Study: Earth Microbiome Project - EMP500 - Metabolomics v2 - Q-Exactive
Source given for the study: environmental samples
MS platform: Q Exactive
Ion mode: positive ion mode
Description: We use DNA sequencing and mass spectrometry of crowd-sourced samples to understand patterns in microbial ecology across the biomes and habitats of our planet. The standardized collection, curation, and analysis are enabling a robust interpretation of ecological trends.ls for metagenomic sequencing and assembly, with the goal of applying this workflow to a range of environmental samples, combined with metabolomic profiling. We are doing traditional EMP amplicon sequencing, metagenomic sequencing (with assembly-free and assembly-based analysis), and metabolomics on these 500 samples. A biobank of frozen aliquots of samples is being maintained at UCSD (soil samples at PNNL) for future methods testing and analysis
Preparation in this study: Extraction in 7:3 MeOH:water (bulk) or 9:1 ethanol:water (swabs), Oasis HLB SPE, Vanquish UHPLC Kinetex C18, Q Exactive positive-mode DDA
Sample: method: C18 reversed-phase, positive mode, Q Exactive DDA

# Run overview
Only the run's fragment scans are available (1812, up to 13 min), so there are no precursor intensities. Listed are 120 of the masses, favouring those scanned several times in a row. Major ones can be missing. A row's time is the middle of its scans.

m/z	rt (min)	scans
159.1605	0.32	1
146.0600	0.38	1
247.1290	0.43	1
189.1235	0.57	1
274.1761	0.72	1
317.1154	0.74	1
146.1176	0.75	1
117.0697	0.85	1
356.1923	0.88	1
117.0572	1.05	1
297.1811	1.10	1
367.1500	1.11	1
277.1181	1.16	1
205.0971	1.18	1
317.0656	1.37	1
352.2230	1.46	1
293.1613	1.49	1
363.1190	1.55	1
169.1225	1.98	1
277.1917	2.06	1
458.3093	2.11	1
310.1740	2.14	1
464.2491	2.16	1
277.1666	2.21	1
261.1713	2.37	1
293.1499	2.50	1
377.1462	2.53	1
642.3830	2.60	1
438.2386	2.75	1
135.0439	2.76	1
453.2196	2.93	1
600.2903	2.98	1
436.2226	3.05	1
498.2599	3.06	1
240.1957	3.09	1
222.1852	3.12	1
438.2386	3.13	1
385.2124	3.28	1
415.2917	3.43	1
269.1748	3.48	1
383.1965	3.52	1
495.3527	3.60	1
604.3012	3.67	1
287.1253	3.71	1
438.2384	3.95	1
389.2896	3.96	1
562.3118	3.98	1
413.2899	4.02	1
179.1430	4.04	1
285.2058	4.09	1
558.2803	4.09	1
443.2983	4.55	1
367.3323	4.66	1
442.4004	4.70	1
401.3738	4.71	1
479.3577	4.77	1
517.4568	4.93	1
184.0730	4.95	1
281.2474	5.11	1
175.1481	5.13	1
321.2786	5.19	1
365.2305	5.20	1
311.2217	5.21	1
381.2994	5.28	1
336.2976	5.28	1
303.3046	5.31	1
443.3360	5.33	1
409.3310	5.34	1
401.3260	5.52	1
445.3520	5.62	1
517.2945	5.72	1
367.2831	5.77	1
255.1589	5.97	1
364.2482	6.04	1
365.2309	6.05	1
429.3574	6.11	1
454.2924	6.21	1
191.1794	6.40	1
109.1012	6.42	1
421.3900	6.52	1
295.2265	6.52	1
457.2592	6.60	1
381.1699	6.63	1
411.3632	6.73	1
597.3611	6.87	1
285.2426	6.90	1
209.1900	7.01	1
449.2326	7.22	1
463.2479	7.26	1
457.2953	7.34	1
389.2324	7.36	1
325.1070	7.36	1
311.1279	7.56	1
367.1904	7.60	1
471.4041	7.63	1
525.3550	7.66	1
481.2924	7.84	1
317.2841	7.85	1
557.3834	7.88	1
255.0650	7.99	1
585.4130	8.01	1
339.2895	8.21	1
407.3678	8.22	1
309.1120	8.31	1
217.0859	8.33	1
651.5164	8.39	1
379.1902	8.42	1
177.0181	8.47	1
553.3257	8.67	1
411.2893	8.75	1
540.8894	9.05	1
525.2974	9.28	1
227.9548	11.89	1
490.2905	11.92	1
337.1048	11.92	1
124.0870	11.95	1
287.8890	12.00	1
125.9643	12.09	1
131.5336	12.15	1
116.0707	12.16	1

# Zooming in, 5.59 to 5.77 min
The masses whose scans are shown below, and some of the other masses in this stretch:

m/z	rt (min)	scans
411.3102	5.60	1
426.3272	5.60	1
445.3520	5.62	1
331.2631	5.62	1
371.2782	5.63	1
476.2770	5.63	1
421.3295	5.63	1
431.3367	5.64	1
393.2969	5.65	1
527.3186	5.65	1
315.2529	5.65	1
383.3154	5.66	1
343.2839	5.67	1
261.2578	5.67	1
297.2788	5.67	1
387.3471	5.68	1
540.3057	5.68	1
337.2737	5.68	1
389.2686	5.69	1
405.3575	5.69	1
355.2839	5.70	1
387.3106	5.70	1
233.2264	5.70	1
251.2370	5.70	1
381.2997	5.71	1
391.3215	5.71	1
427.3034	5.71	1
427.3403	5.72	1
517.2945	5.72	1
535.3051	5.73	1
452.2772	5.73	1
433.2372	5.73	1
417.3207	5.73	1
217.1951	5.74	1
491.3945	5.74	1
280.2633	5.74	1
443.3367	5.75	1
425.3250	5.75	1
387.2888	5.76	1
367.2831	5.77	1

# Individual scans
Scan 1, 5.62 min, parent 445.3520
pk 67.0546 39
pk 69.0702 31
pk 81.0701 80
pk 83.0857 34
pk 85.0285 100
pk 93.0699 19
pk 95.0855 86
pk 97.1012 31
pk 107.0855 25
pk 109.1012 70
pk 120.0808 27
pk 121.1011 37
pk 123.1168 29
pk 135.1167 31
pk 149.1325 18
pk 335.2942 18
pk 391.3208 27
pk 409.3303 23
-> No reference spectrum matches. No confident formula. Neutral losses: 2 H2O to 409.3303, 3 H2O to 391.3208. By mass alone: 109.1012 C8H13+, 95.0855 C7H11+, 85.0285 C4H5O2+, 81.0701 C6H9+, 67.0546 C5H7+.

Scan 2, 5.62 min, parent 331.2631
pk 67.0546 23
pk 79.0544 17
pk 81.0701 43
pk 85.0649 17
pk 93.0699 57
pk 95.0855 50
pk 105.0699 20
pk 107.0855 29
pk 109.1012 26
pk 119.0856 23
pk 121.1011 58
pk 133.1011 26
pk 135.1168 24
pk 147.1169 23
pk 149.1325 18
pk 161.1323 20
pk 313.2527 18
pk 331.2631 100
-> Tentatively the lipid FA 22:4;O (C22H36O3, [M+H-H2O]+).

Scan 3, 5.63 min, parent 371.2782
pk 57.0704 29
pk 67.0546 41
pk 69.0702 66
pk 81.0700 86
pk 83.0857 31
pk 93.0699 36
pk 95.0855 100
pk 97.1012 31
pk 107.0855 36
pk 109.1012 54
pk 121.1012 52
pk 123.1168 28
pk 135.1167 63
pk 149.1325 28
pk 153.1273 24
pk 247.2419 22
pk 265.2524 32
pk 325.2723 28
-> Assigned product ions: 109.1012 C8H13+, 95.0855 C7H11+, 81.0700 C6H9+, 69.0702 C5H9+. Tentative composition C21H39O5+.

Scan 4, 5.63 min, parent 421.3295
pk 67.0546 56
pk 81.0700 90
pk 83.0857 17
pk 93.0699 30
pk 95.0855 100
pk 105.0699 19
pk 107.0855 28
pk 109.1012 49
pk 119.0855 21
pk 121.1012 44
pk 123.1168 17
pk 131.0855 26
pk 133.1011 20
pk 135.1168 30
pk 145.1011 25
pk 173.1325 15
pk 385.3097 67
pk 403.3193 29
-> Assigned ions: 385.3097 C26H41O2+, 109.1012 C8H13+, 95.0855 C7H11+, 93.0699 C7H9+, 81.0700 C6H9+, 67.0546 C5H7+. Likely formula C26H44O4 ([M+H]+, ion C26H45O4+).

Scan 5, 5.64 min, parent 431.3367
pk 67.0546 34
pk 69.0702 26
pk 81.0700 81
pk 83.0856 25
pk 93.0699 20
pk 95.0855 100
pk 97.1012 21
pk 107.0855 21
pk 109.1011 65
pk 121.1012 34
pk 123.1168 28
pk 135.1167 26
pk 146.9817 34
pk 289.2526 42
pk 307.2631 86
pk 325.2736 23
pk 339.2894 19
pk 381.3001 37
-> Fragments: 95.0855 C7H11+, 81.0700 C6H9+. Tentative composition C24H47O6+.

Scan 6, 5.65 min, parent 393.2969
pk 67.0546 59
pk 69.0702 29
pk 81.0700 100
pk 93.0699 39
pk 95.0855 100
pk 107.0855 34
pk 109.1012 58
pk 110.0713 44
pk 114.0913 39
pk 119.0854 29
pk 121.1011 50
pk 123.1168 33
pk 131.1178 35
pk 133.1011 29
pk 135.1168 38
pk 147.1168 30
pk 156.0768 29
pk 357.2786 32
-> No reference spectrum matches. Ranked ion formulas (unconfirmed): C20H37N6O2+ 0.70; C19H41N2O6+ 0.08. Top candidate: [M+H]+ of C20H36N6O2. If C20H37N6O2+: assigned product ions: 114.0913 C6H12NO+, 110.0713 C5H8N3+, 109.1012 C8H13+, 95.0855 C7H11+, 81.0700 C6H9+, 67.0546 C5H7+.

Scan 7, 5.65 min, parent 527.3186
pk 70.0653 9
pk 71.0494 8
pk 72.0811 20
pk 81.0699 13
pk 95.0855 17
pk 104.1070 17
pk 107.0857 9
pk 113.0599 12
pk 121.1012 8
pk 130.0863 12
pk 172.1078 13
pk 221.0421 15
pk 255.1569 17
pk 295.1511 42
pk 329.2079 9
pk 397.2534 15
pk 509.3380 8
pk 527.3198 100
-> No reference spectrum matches. Ranked ion formulas (unconfirmed): C24H43N6O7+ 0.18. By mass alone: 172.1078 C7H14N3O2+, 104.1070 C5H14NO+, 95.0855 C7H11+, 81.0699 C6H9+, 72.0811 C4H10N+. Commonly read as 104.1070 (choline), though other structures fit.

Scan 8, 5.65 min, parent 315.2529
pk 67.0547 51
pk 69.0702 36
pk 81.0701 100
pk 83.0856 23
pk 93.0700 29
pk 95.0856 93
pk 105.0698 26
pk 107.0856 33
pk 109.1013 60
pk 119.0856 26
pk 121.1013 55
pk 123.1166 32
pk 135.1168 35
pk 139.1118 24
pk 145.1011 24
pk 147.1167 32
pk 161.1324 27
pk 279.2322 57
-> Peaks explained: 109.1013 C8H13+, 95.0856 C7H11+, 81.0701 C6H9+. Likely formula C18H34O4 ([M+H]+, ion C18H35O4+).
Chance of each structure for C18H34O4 [M+H]+: 18-hydroxy-(9,10)-epoxy-octadecanoate, O=C(O)CCCCCCCC1OC1CCCCCCCCO 10% | something else 90%

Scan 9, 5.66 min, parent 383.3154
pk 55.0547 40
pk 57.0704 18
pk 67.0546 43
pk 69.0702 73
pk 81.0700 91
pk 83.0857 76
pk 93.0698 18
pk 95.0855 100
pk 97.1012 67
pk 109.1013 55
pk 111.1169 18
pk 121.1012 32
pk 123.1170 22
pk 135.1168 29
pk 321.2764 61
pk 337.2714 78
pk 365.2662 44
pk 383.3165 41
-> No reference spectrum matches. No confident formula. By mass alone: 97.1012 C7H13+, 95.0855 C7H11+, 83.0857 C6H11+, 81.0700 C6H9+, 69.0702 C5H9+.

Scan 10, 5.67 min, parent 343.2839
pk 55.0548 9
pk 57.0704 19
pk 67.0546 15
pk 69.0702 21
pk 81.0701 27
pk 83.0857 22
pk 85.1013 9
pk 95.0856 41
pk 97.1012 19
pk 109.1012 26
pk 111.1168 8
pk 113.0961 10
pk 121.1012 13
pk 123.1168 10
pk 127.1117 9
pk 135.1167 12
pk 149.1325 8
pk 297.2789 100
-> Fragments: 297.2789 C19H37O2+, 95.0856 C7H11+. Likely formula C20H38O4 ([M+H]+, ion C20H39O4+).

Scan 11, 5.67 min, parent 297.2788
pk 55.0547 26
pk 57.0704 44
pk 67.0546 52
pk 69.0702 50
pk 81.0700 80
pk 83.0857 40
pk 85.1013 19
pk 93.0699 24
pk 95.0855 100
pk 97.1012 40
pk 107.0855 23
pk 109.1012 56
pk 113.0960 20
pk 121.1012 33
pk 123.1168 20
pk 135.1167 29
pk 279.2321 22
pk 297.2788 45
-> Fragment formulas: 95.0855 C7H11+, 81.0700 C6H9+. Ion formula C19H37O2+; adduct and structure open.

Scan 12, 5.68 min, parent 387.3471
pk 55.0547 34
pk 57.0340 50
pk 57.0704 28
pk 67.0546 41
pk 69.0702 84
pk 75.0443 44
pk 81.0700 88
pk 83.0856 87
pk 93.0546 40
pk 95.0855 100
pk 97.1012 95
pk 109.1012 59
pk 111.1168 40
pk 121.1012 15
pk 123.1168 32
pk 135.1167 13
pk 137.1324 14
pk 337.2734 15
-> Fragments: 97.1012 C7H13+, 95.0855 C7H11+, 81.0700 C6H9+. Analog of MG 24:1; mass difference -54.0470, -C4H6. Likely C23H46O4, observed as [M+H]+. The scaffold is a hypothesis.

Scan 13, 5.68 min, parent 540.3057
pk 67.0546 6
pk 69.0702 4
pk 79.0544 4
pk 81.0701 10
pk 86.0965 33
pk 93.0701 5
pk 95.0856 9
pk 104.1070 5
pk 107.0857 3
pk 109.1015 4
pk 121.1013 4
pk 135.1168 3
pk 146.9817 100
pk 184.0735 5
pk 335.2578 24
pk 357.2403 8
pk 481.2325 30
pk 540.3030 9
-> Tentatively the lipid LPC 18:3 (C26H48NO7P, [M+Na]+).

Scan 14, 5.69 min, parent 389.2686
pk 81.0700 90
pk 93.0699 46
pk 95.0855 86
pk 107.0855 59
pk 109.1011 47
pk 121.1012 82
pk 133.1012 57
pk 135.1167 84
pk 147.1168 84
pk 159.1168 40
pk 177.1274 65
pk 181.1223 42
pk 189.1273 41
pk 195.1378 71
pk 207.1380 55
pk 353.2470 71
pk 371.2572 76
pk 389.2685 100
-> Assigned ions: 147.1168 C11H15+, 95.0855 C7H11+, 81.0700 C6H9+. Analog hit: ChenoDeoxyCholic acid | CC(CCC(=O)O)C1CCC2C3C(O)CC4CC(O)CCC4(C)C3CCC12C | [M+H-H2O]+ | delta +13.9793 | +O -H2. Ion formula C24H37O4+. Most simply CH2 oxidized to a carbonyl, position undetermined. The formula is firmer than the structure.

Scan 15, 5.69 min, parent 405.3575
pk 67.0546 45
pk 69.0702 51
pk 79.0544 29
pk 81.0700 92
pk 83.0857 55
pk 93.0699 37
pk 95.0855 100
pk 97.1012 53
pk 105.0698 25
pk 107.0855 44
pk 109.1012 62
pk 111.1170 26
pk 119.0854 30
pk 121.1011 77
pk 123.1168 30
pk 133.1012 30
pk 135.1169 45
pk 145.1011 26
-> Tentative composition C23H49O5+. Another ion of the same compound would help confirm this.

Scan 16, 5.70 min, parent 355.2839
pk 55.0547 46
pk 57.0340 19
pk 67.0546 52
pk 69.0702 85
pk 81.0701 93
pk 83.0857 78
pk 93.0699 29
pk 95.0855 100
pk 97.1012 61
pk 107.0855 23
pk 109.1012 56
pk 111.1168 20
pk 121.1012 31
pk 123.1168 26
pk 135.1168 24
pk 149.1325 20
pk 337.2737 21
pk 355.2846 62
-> Assigned ions: 95.0855 C7H11+, 83.0857 C6H11+, 81.0701 C6H9+, 69.0702 C5H9+. Ion formula C21H39O4+; adduct and structure open. Likely class: Fatty Acyls.

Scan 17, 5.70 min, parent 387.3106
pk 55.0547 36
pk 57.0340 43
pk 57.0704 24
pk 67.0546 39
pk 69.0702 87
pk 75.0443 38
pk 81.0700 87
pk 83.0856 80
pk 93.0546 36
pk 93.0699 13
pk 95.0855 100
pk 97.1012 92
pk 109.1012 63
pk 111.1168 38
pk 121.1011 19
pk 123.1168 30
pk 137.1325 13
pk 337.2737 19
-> Assigned ions: 97.1012 C7H13+, 95.0855 C7H11+, 69.0702 C5H9+. Likely formula C22H42O5 ([M+H]+, ion C22H43O5+).

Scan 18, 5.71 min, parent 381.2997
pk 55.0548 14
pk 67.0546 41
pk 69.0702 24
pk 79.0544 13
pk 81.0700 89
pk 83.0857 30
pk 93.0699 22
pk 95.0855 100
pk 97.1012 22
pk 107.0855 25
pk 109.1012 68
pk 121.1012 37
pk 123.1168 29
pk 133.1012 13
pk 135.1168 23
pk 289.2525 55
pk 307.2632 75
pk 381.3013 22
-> Peaks explained: 95.0855 C7H11+, 81.0700 C6H9+. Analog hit: MG 18:3 | [M+H]+ | delta +28.0313 | +C2H4. So [M+H]+ of C23H40O4. Suggests C2H4 more (chain two carbons longer, or two methyls). The scaffold is a hypothesis.

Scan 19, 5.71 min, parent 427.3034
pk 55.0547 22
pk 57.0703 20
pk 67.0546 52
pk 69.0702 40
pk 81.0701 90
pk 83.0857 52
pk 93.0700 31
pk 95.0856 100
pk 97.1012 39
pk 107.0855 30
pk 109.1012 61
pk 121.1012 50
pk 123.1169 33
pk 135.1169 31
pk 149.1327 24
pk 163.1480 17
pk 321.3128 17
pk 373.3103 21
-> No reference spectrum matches. Ranked ion formulas (unconfirmed): C22H44NaO6+ 0.08. By mass alone: 109.1012 C8H13+, 95.0856 C7H11+, 83.0857 C6H11+, 81.0701 C6H9+, 67.0546 C5H7+.

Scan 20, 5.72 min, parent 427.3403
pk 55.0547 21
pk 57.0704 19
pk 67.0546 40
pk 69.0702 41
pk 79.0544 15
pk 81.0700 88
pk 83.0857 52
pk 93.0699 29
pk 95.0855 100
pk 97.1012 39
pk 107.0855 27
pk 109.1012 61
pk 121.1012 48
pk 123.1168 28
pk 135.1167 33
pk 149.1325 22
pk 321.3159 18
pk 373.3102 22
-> Tentative composition C25H47O5+.

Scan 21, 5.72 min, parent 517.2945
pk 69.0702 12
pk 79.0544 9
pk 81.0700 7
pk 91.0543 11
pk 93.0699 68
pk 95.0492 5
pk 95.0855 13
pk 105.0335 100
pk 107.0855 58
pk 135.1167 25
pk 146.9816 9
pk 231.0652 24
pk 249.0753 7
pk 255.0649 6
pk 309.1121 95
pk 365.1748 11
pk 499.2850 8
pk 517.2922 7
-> Peaks explained: 309.1121 C19H17O4+, 105.0335 C7H5O+, 93.0699 C7H9+. Ion formula C33H41O5+; adduct and structure open.

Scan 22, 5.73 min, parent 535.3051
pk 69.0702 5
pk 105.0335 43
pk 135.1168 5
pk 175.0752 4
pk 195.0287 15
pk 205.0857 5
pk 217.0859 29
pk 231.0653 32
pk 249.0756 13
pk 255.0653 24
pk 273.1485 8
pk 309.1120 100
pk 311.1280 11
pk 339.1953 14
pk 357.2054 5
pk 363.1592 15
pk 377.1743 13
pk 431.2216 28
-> Peaks explained: 309.1120 C19H17O4+, 231.0653 C13H11O4+, 105.0335 C7H5O+. Likely formula C33H42O6 ([M+H]+, ion C33H43O6+).

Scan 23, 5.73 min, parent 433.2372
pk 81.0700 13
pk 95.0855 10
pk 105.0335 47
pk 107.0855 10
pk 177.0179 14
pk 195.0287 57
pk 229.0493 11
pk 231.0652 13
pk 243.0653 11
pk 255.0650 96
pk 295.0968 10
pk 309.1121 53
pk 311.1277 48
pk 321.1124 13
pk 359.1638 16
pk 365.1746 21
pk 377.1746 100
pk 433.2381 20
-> Fragments: 377.1746 C24H25O4+, 365.1746 C23H25O4+, 311.1277 C19H19O4+, 309.1121 C19H17O4+, 255.0650 C15H11O4+, 105.0335 C7H5O+. Tentative composition C28H33O4+.

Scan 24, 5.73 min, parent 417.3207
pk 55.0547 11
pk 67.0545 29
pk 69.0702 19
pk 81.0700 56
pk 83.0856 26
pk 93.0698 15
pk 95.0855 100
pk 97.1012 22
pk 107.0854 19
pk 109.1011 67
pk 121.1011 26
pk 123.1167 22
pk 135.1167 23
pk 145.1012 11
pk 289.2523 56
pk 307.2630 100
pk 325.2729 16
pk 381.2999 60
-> Fragments: 307.2630 C20H35O2+, 109.1011 C8H13+, 95.0855 C7H11+, 81.0700 C6H9+. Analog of MG 16:1; mass difference +88.0524, +C4H8O2. Ion C23H45O6+, neutral C23H44O6. The formula is firmer than the structure.

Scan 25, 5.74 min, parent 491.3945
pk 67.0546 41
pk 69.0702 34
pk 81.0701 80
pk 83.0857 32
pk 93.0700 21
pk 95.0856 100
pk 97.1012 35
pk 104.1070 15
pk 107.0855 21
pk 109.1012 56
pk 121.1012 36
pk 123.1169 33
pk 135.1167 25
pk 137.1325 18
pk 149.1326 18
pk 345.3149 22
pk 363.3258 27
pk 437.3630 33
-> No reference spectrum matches. No confident formula. Neutral losses: 3 H2O to 437.3630. By mass alone: 109.1012 C8H13+, 97.1012 C7H13+, 95.0856 C7H11+, 81.0701 C6H9+, 67.0546 C5H7+.

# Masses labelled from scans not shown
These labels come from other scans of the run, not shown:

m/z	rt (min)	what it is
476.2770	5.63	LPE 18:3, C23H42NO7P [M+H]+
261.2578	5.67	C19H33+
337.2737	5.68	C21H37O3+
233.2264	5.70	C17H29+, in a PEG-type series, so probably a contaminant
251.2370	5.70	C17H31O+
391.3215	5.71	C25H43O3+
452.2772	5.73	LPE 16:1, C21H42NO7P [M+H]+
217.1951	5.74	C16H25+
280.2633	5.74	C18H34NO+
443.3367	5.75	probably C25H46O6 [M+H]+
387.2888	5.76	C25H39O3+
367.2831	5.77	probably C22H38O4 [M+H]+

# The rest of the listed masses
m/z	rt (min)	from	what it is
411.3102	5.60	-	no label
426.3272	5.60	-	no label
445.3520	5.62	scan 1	no label
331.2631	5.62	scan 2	tentatively FA 22:4;O, C22H36O3 [M+H-H2O]+
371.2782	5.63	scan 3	tentatively C21H39O5+
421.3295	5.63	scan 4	probably C26H44O4 [M+H]+
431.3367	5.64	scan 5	tentatively C24H47O6+
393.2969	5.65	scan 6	no label
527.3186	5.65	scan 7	no label
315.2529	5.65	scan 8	probably C18H34O4 [M+H]+
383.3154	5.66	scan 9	no label
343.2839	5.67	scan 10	probably C20H38O4 [M+H]+
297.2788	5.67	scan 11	C19H37O2+
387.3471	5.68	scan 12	probably C23H46O4 [M+H]+
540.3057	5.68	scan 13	tentatively LPC 18:3, C26H48NO7P [M+Na]+
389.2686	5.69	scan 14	C24H37O4+
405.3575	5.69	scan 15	tentatively C23H49O5+
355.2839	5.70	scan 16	C21H39O4+, in a PEG-type series, so probably a contaminant
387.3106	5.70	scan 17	probably C22H42O5 [M+H]+
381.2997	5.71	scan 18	probably C23H40O4 [M+H]+
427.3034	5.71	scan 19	no label
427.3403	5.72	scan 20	tentatively C25H47O5+
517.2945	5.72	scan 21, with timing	probably [M+H-H2O]+ of the molecule that gives 535.3051 (C33H42O6)
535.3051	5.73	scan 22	probably C33H42O6 [M+H]+
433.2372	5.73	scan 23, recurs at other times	tentatively C28H33O4+ (perhaps background, or a peak's tail)
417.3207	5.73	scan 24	C23H45O6+, in a PEG-type series, so probably a contaminant
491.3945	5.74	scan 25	no label
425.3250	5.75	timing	probably [M+H-H2O]+ of the molecule that gives 443.3367 (C25H46O6)

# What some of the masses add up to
- At 5.73 min, 2 masses probably come from one molecule, C33H42O6: 535.3051 [M+H]+ and 517.2945 [M+H-H2O]+.
- At 5.75 min, 2 masses probably come from one molecule, C25H46O6: 443.3367 [M+H]+ and 425.3250 [M+H-H2O]+.